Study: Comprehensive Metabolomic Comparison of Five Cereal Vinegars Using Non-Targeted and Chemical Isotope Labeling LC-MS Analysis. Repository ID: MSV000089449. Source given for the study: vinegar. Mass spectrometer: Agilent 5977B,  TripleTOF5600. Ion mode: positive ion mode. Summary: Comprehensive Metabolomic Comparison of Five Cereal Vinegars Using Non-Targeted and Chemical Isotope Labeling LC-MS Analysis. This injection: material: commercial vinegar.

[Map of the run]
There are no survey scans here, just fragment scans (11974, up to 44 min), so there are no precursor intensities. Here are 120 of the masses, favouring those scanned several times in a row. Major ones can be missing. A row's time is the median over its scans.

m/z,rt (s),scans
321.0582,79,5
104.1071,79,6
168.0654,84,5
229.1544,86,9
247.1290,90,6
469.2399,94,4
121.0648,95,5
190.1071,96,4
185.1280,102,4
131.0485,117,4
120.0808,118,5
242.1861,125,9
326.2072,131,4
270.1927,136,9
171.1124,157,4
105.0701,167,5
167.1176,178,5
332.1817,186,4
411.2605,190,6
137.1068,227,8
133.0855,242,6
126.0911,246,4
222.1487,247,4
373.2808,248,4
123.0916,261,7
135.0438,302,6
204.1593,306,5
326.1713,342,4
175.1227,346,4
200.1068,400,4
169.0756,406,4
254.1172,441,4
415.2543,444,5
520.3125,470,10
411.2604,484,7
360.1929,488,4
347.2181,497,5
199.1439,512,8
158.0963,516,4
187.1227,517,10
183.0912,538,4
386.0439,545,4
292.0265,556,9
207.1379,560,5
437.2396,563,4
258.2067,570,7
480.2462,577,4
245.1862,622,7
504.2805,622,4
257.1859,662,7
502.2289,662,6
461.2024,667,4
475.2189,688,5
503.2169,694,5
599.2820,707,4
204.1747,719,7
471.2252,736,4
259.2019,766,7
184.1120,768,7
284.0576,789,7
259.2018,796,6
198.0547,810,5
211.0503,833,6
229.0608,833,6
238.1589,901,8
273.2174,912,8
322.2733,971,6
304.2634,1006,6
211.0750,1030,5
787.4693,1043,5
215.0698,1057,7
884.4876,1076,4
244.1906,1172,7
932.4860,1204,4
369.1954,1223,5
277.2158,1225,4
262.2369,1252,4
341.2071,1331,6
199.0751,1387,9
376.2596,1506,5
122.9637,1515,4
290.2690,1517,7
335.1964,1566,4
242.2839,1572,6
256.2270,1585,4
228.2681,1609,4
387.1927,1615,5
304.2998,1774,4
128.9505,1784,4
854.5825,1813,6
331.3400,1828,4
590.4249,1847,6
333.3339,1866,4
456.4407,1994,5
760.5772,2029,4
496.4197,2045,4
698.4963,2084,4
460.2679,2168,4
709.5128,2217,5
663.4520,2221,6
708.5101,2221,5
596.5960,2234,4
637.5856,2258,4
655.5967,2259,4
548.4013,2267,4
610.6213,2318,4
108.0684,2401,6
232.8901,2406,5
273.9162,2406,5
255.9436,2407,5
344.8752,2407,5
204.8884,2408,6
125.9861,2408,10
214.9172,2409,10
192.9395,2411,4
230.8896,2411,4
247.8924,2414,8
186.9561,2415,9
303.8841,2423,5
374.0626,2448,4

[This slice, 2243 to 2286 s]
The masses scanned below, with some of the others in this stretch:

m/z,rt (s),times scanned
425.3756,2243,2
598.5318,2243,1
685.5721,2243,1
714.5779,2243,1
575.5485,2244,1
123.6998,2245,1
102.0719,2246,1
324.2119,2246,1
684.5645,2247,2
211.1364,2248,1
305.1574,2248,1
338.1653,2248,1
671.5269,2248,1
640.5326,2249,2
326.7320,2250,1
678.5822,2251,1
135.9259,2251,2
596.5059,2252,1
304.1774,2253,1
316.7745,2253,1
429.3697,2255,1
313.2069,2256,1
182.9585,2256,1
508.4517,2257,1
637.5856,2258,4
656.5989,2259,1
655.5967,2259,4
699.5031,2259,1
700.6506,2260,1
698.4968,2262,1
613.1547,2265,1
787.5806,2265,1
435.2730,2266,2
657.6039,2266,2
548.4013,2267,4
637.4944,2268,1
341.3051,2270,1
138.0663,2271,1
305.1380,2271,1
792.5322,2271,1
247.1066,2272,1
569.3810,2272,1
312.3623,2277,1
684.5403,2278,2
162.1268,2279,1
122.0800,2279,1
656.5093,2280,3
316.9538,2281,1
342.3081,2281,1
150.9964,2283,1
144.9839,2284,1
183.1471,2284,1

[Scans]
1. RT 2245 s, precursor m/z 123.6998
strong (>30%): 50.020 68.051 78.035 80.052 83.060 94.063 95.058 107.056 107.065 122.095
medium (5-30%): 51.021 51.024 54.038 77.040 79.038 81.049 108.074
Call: No annotation.

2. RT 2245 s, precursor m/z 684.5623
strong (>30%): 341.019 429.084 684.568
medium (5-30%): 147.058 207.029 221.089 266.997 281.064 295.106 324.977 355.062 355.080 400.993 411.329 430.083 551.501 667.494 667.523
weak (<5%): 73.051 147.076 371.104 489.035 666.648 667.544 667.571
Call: Reads as siloxane background ion. A better scan would help confirm this.

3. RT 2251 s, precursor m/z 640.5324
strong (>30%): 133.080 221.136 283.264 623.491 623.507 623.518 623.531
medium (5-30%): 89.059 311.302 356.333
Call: Precursor loses NH3 to 623.507. Low-mass fragments fit 89.059 C4H9O2+. Formula candidates: C41H70NO4+, score 0.24.

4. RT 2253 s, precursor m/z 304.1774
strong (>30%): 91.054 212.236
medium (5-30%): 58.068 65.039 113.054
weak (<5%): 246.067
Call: Best ion formula, uncertain: C14H26NO6+. This spectrum alone may not be enough to confirm it.
Possible structures for C14H22O6 [M+NH4]+ (probability): C=C(C)C(=O)OCCOCCOCCOC(=O)C(=C)C, p=0.45; something else, p=0.55
Peak assignments: 65.039 C5H5+; 91.054 C7H7+

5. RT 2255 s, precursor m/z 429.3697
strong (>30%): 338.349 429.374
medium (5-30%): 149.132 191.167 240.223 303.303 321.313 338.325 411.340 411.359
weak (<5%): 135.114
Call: Precursor loses H2O to 411.359. Low-mass fragments fit 149.132 C11H17+.

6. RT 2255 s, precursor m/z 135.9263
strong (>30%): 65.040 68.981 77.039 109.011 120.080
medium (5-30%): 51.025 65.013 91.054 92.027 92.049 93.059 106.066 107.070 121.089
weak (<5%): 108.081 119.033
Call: No confident match or formula.

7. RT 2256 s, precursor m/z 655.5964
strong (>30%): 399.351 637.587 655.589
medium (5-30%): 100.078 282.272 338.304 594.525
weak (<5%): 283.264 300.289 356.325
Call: Likely formula C39H78N2O5 ([M+H]+, ion C39H79N2O5+). Class: Fatty Acyls.
Possible structures for C39H78N2O5 [M+H]+ (probability): CCCCCCCCCCCCCCCC(=O)N(CCO)CC(O)CN(CCO)C(=O)CCCCCCCCCCCCCCC, p=0.47; CCCCCCCCCCCCCCCC(=O)N(CCO)C(C(C)O)N(CCO)C(=O)CCCCCCCCCCCCCCC, p=0.13; something else, p=0.40
Peak assignments: 283.264 C18H35O2+; 300.289 C18H38NO2+; 338.304 C21H40NO2+; 637.587 C39H77N2O4+ loss of H2O

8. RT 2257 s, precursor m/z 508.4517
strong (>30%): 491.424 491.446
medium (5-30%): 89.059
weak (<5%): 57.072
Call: Precursor loses NH3 to 491.424. Formula candidates: C35H58NO+, score 0.84.

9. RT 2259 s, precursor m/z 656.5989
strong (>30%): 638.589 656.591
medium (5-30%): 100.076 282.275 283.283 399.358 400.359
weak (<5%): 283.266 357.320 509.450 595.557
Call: Best ion formula, uncertain: C39H79N2O5+. The selected precursor is its M+1 isotope peak.

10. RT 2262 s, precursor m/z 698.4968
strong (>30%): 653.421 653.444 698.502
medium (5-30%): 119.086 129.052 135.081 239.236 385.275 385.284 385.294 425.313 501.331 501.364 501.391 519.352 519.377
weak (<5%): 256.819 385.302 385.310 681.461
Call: Low-mass fragments fit 135.081 C9H11O+, 119.086 C9H11+.

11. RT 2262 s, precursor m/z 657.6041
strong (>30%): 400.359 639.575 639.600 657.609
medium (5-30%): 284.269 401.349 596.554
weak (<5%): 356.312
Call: Reads as inorganic or metal-containing ion.

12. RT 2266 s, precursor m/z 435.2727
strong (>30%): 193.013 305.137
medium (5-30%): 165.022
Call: Likely formula C25H38O6 ([M+H]+, ion C25H39O6+). Class: Benzene and substituted derivatives.
Possible structures for C25H38O6 [M+H]+ (probability): 2,5-bis(octoxycarbonyl)benzoic acid, CCCCCCCCOC(=O)c1ccc(C(=O)OCCCCCCCC)c(C(=O)O)c1, p=0.10; 2,5-bis(2-ethylhexoxycarbonyl)benzoic acid, CCCCC(CC)COC(=O)c1ccc(C(=O)OCC(CC)CCCC)c(C(=O)O)c1, p=0.09; 2,4-Di-(2-ethylhexyl) trimellitate, CCCCC(CC)COC(=O)c1ccc(C(=O)O)c(C(=O)OCC(CC)CCCC)c1, p=0.06; 3,4-bis(2-ethylhexoxycarbonyl)benzoic acid, CCCCC(CC)COC(=O)c1ccc(C(=O)O)cc1C(=O)OCC(CC)CCCC, p=0.03; something else, p=0.72
Peak assignments: 193.013 C9H5O5+; 305.137 C17H21O5+

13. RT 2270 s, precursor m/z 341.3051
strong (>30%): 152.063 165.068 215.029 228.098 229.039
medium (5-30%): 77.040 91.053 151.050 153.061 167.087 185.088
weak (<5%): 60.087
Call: Best ion formula, uncertain: C21H41O3+. This spectrum alone may not be enough to confirm it.

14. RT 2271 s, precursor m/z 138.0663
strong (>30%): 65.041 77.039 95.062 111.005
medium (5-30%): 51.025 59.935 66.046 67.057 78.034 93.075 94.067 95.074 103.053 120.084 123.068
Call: Precursor loses HNCO to 95.062. Low-mass fragments fit 78.034 C5H4N+, 77.039 C6H5+.

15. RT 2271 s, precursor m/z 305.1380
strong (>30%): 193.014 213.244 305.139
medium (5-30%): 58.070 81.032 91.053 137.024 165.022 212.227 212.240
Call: Best ion formula, uncertain: C17H21O5+.
Peak assignments: 137.024 C7H5O3+; 193.014 C9H5O5+; 305.139 precursor

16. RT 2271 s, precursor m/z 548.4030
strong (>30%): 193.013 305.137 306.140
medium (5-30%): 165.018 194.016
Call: Formula candidates: C29H59NO6P+, score 0.13.

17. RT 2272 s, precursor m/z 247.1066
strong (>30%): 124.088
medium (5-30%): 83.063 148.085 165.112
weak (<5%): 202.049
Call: Formula candidates: C9H21NaO4P+, score 0.65; C13H15N2O3+, score 0.35. Top candidate: [M+Na]+ of C9H21O4P.

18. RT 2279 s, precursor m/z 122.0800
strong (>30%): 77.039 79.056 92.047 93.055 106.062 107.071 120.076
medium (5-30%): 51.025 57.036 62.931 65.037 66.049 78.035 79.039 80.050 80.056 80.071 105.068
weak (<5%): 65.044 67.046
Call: Low-mass fragments fit 107.071 C4H11O3+, 93.055 C3H9O3+.

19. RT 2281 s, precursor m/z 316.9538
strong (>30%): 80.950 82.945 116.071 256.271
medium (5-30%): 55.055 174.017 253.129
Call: Low-mass fragments fit 116.071 C5H10NO2+, 55.055 C4H7+.

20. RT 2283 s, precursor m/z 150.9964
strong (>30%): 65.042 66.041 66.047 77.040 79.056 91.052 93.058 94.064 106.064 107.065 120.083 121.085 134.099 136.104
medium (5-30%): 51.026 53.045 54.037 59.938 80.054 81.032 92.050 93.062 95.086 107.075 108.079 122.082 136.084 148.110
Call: Unassigned.

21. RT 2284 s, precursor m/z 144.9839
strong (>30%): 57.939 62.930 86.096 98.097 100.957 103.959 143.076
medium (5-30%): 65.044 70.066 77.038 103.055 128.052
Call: Unassigned.

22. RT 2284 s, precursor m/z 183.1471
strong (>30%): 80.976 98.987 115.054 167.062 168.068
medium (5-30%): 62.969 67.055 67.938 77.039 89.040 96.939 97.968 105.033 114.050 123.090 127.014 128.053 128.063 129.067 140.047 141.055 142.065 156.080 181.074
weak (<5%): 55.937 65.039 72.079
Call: No confident match or formula.

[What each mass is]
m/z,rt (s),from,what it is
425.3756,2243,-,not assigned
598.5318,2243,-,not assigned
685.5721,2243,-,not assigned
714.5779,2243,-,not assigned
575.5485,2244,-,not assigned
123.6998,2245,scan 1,not assigned
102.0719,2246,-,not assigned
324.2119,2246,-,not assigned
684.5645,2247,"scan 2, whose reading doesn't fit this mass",not assigned
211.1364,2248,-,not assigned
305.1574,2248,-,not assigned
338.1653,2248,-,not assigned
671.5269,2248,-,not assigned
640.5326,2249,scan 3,not assigned
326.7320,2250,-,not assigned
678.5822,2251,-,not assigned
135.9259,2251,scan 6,not assigned
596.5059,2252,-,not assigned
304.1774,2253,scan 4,tentatively C14H26NO6+
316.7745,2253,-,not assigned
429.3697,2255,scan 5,not assigned
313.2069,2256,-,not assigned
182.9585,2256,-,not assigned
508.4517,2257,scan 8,not assigned
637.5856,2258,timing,probably [M+H-H2O]+ of the molecule that gives 655.5967 (C39H78N2O5)
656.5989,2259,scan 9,perhaps an isotope peak of C39H79N2O5+
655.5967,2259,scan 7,probably C39H78N2O5 [M+H]+
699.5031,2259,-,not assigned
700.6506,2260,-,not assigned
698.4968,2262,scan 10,not assigned
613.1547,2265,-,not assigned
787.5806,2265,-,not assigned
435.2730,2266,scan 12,probably C25H38O6 [M+H]+
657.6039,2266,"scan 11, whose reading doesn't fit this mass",not assigned
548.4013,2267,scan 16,not assigned
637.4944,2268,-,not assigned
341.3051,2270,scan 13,tentatively C21H41O3+
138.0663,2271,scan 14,not assigned
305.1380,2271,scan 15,tentatively C17H21O5+
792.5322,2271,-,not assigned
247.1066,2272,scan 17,not assigned
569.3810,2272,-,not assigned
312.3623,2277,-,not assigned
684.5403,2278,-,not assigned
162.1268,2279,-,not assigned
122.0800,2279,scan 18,not assigned
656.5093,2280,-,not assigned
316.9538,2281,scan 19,not assigned
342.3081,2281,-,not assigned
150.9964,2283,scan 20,not assigned
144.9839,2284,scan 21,not assigned
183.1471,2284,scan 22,not assigned

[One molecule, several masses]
- At 2259 s, 2 masses probably come from one molecule, C39H78N2O5: 655.5967 [M+H]+ and 637.5856 [M+H-H2O]+.